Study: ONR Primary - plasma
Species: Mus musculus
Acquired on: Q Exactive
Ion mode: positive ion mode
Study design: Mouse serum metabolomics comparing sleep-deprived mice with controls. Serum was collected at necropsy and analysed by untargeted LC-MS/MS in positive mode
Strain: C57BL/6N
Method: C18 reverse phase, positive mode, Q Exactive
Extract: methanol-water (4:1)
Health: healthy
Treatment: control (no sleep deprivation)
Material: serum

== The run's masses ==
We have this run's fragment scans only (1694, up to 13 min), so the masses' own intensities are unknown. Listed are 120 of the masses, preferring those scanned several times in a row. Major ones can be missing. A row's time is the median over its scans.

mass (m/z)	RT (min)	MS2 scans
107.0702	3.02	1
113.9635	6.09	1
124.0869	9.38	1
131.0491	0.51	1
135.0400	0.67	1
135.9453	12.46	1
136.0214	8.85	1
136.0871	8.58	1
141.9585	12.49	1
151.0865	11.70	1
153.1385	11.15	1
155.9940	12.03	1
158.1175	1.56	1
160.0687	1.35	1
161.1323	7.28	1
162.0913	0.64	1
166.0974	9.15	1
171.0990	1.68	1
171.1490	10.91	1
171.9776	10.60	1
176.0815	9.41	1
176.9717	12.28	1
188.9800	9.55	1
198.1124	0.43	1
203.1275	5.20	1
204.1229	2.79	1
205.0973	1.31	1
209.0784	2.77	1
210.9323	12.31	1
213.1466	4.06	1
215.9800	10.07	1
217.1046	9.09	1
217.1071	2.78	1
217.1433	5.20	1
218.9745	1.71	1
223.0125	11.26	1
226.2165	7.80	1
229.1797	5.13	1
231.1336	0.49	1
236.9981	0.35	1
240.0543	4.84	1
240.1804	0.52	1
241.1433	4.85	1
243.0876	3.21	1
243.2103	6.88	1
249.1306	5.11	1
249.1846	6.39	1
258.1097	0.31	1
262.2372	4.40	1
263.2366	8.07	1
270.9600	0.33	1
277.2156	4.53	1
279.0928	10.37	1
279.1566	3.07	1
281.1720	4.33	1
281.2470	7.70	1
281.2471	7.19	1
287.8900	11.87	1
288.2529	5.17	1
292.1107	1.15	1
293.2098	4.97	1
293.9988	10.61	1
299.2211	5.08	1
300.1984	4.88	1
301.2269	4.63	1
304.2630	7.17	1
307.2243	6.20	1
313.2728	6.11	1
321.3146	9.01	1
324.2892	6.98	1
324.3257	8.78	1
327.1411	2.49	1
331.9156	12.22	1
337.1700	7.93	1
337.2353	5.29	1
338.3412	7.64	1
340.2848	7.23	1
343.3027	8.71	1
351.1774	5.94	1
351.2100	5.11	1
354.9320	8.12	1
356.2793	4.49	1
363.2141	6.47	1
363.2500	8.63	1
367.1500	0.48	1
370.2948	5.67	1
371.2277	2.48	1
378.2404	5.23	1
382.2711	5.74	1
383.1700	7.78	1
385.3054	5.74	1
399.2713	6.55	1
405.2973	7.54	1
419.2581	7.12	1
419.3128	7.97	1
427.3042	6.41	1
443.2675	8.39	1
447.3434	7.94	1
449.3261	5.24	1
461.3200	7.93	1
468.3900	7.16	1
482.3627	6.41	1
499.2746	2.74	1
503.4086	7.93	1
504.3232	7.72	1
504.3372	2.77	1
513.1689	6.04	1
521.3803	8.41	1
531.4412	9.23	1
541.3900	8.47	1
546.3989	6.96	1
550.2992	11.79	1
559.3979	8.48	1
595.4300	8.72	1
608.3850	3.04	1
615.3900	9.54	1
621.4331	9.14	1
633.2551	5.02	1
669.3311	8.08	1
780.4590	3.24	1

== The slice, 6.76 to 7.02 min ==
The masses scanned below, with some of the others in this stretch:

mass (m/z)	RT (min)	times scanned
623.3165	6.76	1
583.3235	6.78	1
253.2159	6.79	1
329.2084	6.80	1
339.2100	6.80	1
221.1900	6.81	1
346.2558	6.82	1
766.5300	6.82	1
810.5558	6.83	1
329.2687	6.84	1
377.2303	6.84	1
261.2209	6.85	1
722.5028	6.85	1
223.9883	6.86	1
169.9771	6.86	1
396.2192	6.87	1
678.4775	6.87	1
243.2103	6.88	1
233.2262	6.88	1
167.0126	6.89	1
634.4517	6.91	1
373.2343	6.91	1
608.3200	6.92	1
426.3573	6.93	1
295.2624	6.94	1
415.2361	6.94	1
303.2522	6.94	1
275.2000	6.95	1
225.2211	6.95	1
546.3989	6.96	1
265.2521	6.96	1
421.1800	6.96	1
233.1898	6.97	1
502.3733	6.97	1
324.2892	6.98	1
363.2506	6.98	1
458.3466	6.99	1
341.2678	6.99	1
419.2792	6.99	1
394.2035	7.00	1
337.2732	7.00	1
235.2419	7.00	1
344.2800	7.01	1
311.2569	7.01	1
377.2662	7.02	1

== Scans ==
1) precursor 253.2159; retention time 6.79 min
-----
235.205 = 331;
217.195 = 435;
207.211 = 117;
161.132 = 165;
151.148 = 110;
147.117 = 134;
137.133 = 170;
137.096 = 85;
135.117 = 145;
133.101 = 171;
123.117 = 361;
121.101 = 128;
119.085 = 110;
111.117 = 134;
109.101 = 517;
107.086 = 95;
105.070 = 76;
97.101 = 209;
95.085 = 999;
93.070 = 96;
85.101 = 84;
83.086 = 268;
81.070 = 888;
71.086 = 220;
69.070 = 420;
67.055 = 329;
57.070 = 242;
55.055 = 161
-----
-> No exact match. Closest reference: FA 18:2;O ([M+H-H2O]+ 279.2319), shifted by -26.0157 (-C2H2). That gives C16H29O2+. Treat the relationship as a lead only.
Fragment ions:
- 235.205 = C16H27O+ loss of H2O
- 217.195 = C16H25+ loss of 2 H2O
- 137.133 = C10H17+ loss of C6H12O2
- 137.096 = C9H13O+ loss of C7H16O
- 135.117 = C10H15+ loss of C6H14O2
- 133.101 = C10H13+
- 123.117 = C9H15+ loss of C7H14O2
- 121.101 = C9H13+ loss of C7H16O2
- 119.085 = C9H11+
- 111.117 = C8H15+ loss of C8H14O2
- 109.101 = C8H13+ loss of C8H16O2
- 107.086 = C8H11+ loss of C8H18O2
- 105.070 = C8H9+
- 97.101 = C7H13+ loss of C9H16O2
- 95.085 = C7H11+ loss of C9H18O2
- 93.070 = C7H9+ loss of C9H20O2
- 85.101 = C6H13+ loss of C10H16O2
- 83.086 = C6H11+ loss of C10H18O2
- 81.070 = C6H9+ loss of C10H20O2
- 71.086 = C5H11+ loss of C11H18O2
- 69.070 = C5H9+ loss of C11H20O2
- 67.055 = C5H7+ loss of C11H22O2
- 57.070 = C4H9+ loss of C12H20O2
- 55.055 = C4H7+ loss of C12H22O2

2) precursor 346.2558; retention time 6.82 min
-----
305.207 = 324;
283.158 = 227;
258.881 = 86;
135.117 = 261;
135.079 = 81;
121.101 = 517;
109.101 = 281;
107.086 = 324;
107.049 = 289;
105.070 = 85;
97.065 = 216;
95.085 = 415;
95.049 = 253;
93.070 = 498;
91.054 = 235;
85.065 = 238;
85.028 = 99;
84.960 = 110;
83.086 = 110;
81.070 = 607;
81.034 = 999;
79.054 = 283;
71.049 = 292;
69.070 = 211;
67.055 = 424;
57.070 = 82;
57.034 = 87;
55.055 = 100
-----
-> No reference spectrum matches. Formula: undetermined. Low-mass fragments fit 135.117 C10H15+, 121.101 C9H13+, 109.101 C8H13+, 107.086 C8H11+, 107.049 C7H7O+, 105.070 C8H9+, 97.065 C6H9O+, 95.085 C7H11+, 93.070 C7H9+, 91.054 C7H7+, 85.065 C5H9O+, 85.028 C4H5O2+, 83.086 C6H11+, 81.070 C6H9+, 81.034 C5H5O+, 79.054 C6H7+, 71.049 C4H7O+, 69.070 C5H9+, 67.055 C5H7+, 57.070 C4H9+, 57.034 C3H5O+, 55.055 C4H7+. Often a marker: 91.054 (benzyl or tropylium); isomers are possible.

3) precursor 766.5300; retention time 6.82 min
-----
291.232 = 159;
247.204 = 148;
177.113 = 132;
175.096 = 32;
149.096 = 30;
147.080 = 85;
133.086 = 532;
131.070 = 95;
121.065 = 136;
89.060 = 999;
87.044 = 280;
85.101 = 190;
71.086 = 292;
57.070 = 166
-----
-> Tentatively CCCCCCCCCc1ccc(OCCOCCOCCOCCOCCOCCOCCOCCOCCOCCOCCOCCO)cc1 or a related isomer (C39H72O13, [M+NH4]+). Confidence 0.53. Likely class: Phenol ethers.
Chance of each structure for C39H72O13 [M+NH4]+:
- CCCCCCCCCc1ccc(OCCOCCOCCOCCOCCOCCOCCOCCOCCOCCOCCOCCO)cc1 (34%)
- CCCCCCC(C)(C)c1ccc(OCCOCCOCCOCCOCCOCCOCCOCCOCCOCCOCCOCCO)cc1 (10%)
- CCC(C)CCC(CC)c1ccc(OCCOCCOCCOCCOCCOCCOCCOCCOCCOCCOCCOCCO)cc1 (6%)
- CCCCC(CCCC)c1ccc(OCCOCCOCCOCCOCCOCCOCCOCCOCCOCCOCCOCCO)cc1 (3%)
- other (47%)
Fragment ions:
- 291.232 = C19H31O2+
- 177.113 = C8H17O4+
- 147.080 = C10H11O+
- 133.086 = C6H13O3+
- 131.070 = C6H11O3+
- 121.065 = C8H9O+
- 89.060 = C4H9O2+
- 87.044 = C4H7O2+
- 85.101 = C6H13+
- 71.086 = C5H11+
- 57.070 = C4H9+

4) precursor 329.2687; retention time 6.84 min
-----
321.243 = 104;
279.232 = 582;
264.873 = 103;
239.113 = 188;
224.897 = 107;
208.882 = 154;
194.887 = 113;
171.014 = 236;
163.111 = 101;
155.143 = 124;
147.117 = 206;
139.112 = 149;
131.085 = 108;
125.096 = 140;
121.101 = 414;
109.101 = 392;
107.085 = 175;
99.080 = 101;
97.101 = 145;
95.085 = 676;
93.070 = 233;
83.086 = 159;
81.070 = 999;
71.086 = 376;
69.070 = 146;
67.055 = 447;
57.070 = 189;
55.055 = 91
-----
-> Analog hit: 8-hydroxy-8-(3-octyloxiran-2-yl)octanoic acid | CCCCCCCCC1OC1C(O)CCCCCCC(=O)O | [M+H]+ | delta +14.0157 | +CH2. Ion C19H37O4+, neutral C19H36O4. The formula is firmer than the structure.
Fragment ions:
- 279.232 = C18H31O2+
- 163.111 = C11H15O+
- 155.143 = C10H19O+ loss of C9H18O3
- 147.117 = C11H15+
- 139.112 = C9H15O+ loss of C10H22O3
- 125.096 = C8H13O+
- 121.101 = C9H13+
- 109.101 = C8H13+
- 107.085 = C8H11+
- 97.101 = C7H13+
- 95.085 = C7H11+
- 93.070 = C7H9+
- 83.086 = C6H11+
- 81.070 = C6H9+
- 71.086 = C5H11+
- 69.070 = C5H9+
- 67.055 = C5H7+
- 57.070 = C4H9+
- 55.055 = C4H7+

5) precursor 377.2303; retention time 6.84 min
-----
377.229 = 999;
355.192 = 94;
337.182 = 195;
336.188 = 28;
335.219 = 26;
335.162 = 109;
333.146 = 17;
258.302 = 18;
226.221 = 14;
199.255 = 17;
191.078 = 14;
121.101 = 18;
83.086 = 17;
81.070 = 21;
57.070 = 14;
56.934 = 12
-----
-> Ion formula probably C20H34NaO5+. Another ion of the same compound would help confirm this.

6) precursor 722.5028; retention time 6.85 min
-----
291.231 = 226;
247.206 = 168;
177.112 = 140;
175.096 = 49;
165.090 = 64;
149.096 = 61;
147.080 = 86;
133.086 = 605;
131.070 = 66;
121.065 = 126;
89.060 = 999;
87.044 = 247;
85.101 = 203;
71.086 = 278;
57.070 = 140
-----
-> Tentatively CCCCCCCCCc1ccc(OCCOCCOCCOCCOCCOCCOCCOCCOCCOCCOCCO)cc1 or a related isomer (C37H68O12, [M+NH4]+). Confidence 0.53. Likely class: Phenol ethers.
Chance of each structure for C37H68O12 [M+NH4]+:
- CCCCCCCCCc1ccc(OCCOCCOCCOCCOCCOCCOCCOCCOCCOCCOCCO)cc1 (37%)
- CCCCCCC(C)(C)c1ccc(OCCOCCOCCOCCOCCOCCOCCOCCOCCOCCOCCO)cc1 (11%)
- CCC(C)CCC(CC)c1ccc(OCCOCCOCCOCCOCCOCCOCCOCCOCCOCCOCCO)cc1 (6%)
- other (46%)
Fragment ions:
- 291.231 = C19H31O2+
- 247.206 = C17H27O+
- 177.112 = C8H17O4+
- 175.096 = C8H15O4+
- 165.090 = C10H13O2+
- 149.096 = C10H13O+
- 147.080 = C10H11O+
- 133.086 = C6H13O3+
- 131.070 = C6H11O3+
- 121.065 = C8H9O+
- 89.060 = C4H9O2+
- 87.044 = C4H7O2+
- 85.101 = C6H13+
- 71.086 = C5H11+
- 57.070 = C4H9+

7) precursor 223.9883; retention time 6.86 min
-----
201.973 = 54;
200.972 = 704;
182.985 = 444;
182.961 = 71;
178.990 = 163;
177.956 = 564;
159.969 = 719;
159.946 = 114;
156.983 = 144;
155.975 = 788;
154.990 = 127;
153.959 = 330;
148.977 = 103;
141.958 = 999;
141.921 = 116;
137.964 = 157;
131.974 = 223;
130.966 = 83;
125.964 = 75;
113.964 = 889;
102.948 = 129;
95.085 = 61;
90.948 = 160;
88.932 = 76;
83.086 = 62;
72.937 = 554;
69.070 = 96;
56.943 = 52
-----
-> Reads as inorganic or metal-containing ion. Confidence 0.80.

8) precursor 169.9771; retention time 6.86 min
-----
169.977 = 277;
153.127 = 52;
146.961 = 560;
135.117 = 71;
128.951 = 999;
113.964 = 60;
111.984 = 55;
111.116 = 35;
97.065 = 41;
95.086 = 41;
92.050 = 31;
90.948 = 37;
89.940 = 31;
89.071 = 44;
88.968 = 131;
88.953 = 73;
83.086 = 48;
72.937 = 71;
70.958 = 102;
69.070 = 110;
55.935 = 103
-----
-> Reads as inorganic or metal-containing ion. Confidence 0.80.

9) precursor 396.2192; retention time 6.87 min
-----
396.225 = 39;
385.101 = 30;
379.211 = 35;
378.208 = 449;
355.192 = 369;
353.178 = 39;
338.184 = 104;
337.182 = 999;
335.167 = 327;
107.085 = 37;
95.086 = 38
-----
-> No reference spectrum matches. Tentative formulas, best first: C21H34NO4S+, score 0.86. Assuming C21H34NO4S+: assigned product ions: 378.208 C21H32NO3S+, 355.192 C19H31O4S+, 337.182 C19H29O3S+, 335.167 C19H27O3S+. Neutral losses: H2O to 378.208.

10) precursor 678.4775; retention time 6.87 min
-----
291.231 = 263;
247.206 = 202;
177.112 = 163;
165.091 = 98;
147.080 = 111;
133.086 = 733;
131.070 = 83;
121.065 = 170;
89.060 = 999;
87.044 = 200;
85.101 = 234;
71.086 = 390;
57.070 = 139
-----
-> C35H68NO11+; most likely C35H64O11 as [M+NH4]+. No structure assigned. Confidence 0.99. Likely class: Phenol ethers.
Chance of each structure for C35H64O11 [M+NH4]+:
- CCCCCCCCCc1ccc(OCCOCCOCCOCCOCCOCCOCCOCCOCCOCCO)cc1 (29%)
- CCCCCCC(C)(C)c1ccc(OCCOCCOCCOCCOCCOCCOCCOCCOCCOCCO)cc1 (14%)
- CC(C)C(C)CC(C)(C)c1ccc(OCCOCCOCCOCCOCCOCCOCCOCCOCCOCCO)cc1 (6%)
- CC(C)CCCCCCc1ccc(OCCOCCOCCOCCOCCOCCOCCOCCOCCOCCO)cc1 (3%)
- other (48%)
Fragment ions:
- 291.231 = C19H31O2+
- 247.206 = C17H27O+
- 177.112 = C8H17O4+
- 165.091 = C10H13O2+
- 147.080 = C10H11O+
- 133.086 = C6H13O3+
- 131.070 = C6H11O3+
- 121.065 = C8H9O+
- 89.060 = C4H9O2+
- 87.044 = C4H7O2+
- 85.101 = C6H13+
- 71.086 = C5H11+
- 57.070 = C4H9+

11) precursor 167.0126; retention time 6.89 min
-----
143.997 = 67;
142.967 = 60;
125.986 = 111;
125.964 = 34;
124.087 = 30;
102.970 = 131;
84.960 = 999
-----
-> Reads as inorganic or metal-containing ion. Confidence 0.80.

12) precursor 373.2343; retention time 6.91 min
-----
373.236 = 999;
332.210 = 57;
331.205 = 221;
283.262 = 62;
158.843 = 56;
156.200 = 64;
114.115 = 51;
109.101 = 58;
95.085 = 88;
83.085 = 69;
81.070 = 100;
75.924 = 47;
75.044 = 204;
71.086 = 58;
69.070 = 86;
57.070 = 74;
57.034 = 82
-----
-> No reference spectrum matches. Formula: undetermined. Low-mass fragments fit 109.101 C8H13+, 95.085 C7H11+, 83.085 C6H11+, 81.070 C6H9+, 75.044 C3H7O2+, 71.086 C5H11+, 69.070 C5H9+, 57.070 C4H9+, 57.034 C3H5O+.

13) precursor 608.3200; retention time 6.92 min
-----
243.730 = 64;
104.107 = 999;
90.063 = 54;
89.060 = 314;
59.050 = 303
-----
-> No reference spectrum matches. Tentative formulas, best first: C28H51NO11P+, score 0.19; C35H46NO8+, score 0.13. Low-mass fragments fit 104.107 C5H14NO+, 89.060 C4H9O2+, 59.050 C3H7O+. Often a marker: 104.107 (choline), 89.060 (polyethylene glycol unit); isomers are possible.

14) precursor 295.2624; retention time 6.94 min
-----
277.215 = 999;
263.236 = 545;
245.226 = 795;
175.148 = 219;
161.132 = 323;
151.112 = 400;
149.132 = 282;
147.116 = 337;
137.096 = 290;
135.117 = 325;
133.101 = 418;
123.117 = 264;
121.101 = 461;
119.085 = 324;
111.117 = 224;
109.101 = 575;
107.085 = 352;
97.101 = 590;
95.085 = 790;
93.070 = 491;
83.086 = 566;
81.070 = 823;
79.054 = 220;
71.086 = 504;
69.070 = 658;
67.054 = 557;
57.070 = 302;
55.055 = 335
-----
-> The ion is C19H35O2+. Confidence 1.00. Likely class: Fatty Acyls.
Fragment ions:
- 263.236 = C18H31O+ loss of CH4O
- 245.226 = C18H29+
- 161.132 = C12H17+
- 151.112 = C10H15O+ loss of C9H20O
- 149.132 = C11H17+ loss of C8H18O2
- 147.116 = C11H15+
- 137.096 = C9H13O+ loss of C10H22O
- 135.117 = C10H15+ loss of C9H20O2
- 133.101 = C10H13+
- 123.117 = C9H15+ loss of C10H20O2
- 121.101 = C9H13+ loss of C10H22O2
- 119.085 = C9H11+
- 111.117 = C8H15+ loss of C11H20O2
- 109.101 = C8H13+ loss of C11H22O2
- 107.085 = C8H11+ loss of C11H24O2
- 97.101 = C7H13+ loss of C12H22O2
- 95.085 = C7H11+
- 93.070 = C7H9+
- 83.086 = C6H11+
- 81.070 = C6H9+
- 79.054 = C6H7+
- 71.086 = C5H11+
- 69.070 = C5H9+
- 67.054 = C5H7+
- 57.070 = C4H9+
- 55.055 = C4H7+

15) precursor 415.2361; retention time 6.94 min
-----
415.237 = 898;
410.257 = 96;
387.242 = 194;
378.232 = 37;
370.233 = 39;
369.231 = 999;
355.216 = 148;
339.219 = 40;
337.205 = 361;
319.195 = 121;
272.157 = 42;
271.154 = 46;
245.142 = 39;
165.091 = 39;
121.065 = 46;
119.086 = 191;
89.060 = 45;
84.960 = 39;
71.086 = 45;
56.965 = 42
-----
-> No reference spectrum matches. Formula: undetermined. Neutral losses: CO to 387.242, CH2O2 to 369.231, C2H4O2 to 355.216. Low-mass fragments fit 119.086 C9H11+.

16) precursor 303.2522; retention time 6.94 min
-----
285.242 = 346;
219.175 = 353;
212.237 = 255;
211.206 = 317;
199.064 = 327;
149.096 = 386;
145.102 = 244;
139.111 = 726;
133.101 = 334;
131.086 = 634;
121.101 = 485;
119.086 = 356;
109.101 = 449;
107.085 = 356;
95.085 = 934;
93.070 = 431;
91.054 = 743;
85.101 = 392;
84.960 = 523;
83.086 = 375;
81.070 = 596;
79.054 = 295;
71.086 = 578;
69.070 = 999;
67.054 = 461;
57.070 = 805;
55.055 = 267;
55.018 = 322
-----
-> C17H35O4+; most likely C17H34O4 as [M+H]+. No structure assigned. Confidence 0.95.
Fragment ions:
- 285.242 = C17H33O3+ loss of H2O
- 219.175 = C15H23O+
- 211.206 = C14H27O+ loss of C3H8O3
- 149.096 = C10H13O+
- 145.102 = C11H13+
- 139.111 = C9H15O+
- 133.101 = C10H13+
- 131.086 = C10H11+
- 121.101 = C9H13+
- 119.086 = C9H11+
- 109.101 = C8H13+
- 107.085 = C8H11+
- 95.085 = C7H11+
- 93.070 = C7H9+
- 91.054 = C7H7+
- 85.101 = C6H13+
- 83.086 = C6H11+
- 81.070 = C6H9+
- 79.054 = C6H7+
- 71.086 = C5H11+
- 69.070 = C5H9+
- 67.054 = C5H7+
- 57.070 = C4H9+
- 55.055 = C4H7+
- 55.018 = C3H3O+

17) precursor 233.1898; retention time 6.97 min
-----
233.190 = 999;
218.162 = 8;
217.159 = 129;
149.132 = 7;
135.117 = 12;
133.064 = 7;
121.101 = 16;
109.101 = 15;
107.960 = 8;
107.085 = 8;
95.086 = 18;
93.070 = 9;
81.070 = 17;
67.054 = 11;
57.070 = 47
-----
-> The ion is C16H25O+. Confidence 1.00.
Fragment ions:
- 233.190 = C16H25O+ precursor
- 217.159 = C15H21O+ loss of CH4
- 149.132 = C11H17+ loss of C5H8O
- 135.117 = C10H15+ loss of C6H10O
- 133.064 = C9H9O+ loss of C7H16
- 121.101 = C9H13+ loss of C7H12O
- 109.101 = C8H13+ loss of C8H12O
- 107.085 = C8H11+ loss of C8H14O
- 95.086 = C7H11+ loss of C9H14O
- 93.070 = C7H9+ loss of C9H16O
- 81.070 = C6H9+ loss of C10H16O
- 67.054 = C5H7+ loss of C11H18O
- 57.070 = C4H9+ loss of C12H16O

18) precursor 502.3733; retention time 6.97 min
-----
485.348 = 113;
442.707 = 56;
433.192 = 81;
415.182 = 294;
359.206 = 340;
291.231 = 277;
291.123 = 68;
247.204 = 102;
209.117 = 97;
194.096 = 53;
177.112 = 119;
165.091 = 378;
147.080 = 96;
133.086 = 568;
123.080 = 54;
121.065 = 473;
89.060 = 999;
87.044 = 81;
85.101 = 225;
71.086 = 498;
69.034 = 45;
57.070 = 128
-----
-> Tentatively CCCCCCCCCc1ccc(OCCOCCOCCOCCOCCOCCO)cc1 or a related isomer (C27H48O7, [M+NH4]+). Confidence 0.52. Likely class: Phenol ethers.
Chance of each structure for C27H48O7 [M+NH4]+:
- CCCCCCCCCc1ccc(OCCOCCOCCOCCOCCOCCO)cc1 (41%)
- CCCCCCC(C)(C)c1ccc(OCCOCCOCCOCCOCCOCCO)cc1 (15%)
- CCCCCCCCCc1ccccc1OCCOCCOCCOCCOCCOCCO (5%)
- other (39%)
Fragment ions:
- 485.348 = C27H49O7+ loss of NH3
- 359.206 = C18H31O7+ loss of C9H21N
- 209.117 = C12H17O3+
- 194.096 = C14H12N+
- 165.091 = C10H13O2+
- 147.080 = C10H11O+
- 123.080 = C8H11O+
- 121.065 = C8H9O+
- 87.044 = C4H7O2+
- 85.101 = C6H13+
- 71.086 = C5H11+
- 69.034 = C4H5O+
- 57.070 = C4H9+

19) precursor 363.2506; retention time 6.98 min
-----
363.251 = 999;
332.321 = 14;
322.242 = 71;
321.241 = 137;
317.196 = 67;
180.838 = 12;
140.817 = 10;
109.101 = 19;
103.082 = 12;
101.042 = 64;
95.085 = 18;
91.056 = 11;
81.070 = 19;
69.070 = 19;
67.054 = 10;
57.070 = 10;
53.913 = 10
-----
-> The ion is C20H36NaO4+. Another ion of the same compound would help confirm this.

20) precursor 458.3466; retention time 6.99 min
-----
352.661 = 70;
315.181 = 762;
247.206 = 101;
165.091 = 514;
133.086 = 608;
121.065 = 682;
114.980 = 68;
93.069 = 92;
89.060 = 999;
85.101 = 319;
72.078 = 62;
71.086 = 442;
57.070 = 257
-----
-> Tentatively CCCCCCCCCc1ccc(OCCOCCOCCOCCOCCO)cc1 or a related isomer (C25H44O6, [M+NH4]+). Confidence 0.51. Likely class: Benzene and substituted derivatives.
Chance of each structure for C25H44O6 [M+NH4]+:
- CCCCCCCCCc1ccc(OCCOCCOCCOCCOCCO)cc1 (17%)
- CCCCCCC(C)(C)c1ccc(OCCOCCOCCOCCOCCO)cc1 (13%)
- other (70%)
Fragment ions:
- 315.181 = C16H27O6+ loss of C9H21N
- 247.206 = C17H27O+
- 165.091 = C10H13O2+
- 121.065 = C8H9O+
- 93.069 = C7H9+
- 85.101 = C6H13+
- 71.086 = C5H11+
- 57.070 = C4H9+

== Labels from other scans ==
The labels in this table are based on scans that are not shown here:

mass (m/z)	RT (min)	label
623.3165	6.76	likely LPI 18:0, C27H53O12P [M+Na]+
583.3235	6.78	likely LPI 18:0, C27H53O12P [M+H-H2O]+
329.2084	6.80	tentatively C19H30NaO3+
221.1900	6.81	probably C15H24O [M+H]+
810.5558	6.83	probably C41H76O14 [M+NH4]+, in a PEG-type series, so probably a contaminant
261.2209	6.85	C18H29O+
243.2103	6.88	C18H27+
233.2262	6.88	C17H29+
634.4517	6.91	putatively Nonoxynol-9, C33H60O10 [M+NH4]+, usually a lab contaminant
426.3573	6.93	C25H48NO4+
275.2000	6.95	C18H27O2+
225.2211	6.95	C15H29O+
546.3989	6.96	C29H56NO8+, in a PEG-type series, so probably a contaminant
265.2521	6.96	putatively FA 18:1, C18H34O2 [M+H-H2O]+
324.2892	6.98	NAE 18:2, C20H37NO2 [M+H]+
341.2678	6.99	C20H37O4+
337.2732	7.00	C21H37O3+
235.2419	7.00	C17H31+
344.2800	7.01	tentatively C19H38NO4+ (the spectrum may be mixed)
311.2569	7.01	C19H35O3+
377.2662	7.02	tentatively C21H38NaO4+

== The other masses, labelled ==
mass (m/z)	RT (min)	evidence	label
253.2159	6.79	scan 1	C16H29O2+
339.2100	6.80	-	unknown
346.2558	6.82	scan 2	unknown
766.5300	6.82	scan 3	tentatively CCCCCCCCCc1ccc(OCCOCCOCCOCCOCCOCCOCCOCCOCCOCCOCCOCCO)cc1 or an isomer, C39H72O13 [M+NH4]+, usually a lab contaminant
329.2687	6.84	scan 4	probably C19H36O4 [M+H]+
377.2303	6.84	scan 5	tentatively C20H34NaO5+
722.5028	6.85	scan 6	tentatively CCCCCCCCCc1ccc(OCCOCCOCCOCCOCCOCCOCCOCCOCCOCCOCCO)cc1 or an isomer, C37H68O12 [M+NH4]+, usually a lab contaminant
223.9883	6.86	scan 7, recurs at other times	probably an inorganic or metal-containing ion (perhaps background, or a peak's tail)
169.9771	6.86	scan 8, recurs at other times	probably an inorganic or metal-containing ion (perhaps background, or a peak's tail)
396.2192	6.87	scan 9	unknown
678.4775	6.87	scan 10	probably C35H64O11 [M+NH4]+, in a PEG-type series, so probably a contaminant
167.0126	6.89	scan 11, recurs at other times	probably an inorganic or metal-containing ion (perhaps background, or a peak's tail)
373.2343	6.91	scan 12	unknown
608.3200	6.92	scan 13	unknown
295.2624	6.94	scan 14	C19H35O2+
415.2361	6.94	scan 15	unknown
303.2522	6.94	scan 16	probably C17H34O4 [M+H]+
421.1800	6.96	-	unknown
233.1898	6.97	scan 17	C16H25O+
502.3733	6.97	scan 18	tentatively CCCCCCCCCc1ccc(OCCOCCOCCOCCOCCOCCO)cc1 or an isomer, C27H48O7 [M+NH4]+, usually a lab contaminant
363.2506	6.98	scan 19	probably C20H36NaO4+
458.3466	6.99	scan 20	tentatively CCCCCCCCCc1ccc(OCCOCCOCCOCCOCCO)cc1 or an isomer, C25H44O6 [M+NH4]+, usually a lab contaminant
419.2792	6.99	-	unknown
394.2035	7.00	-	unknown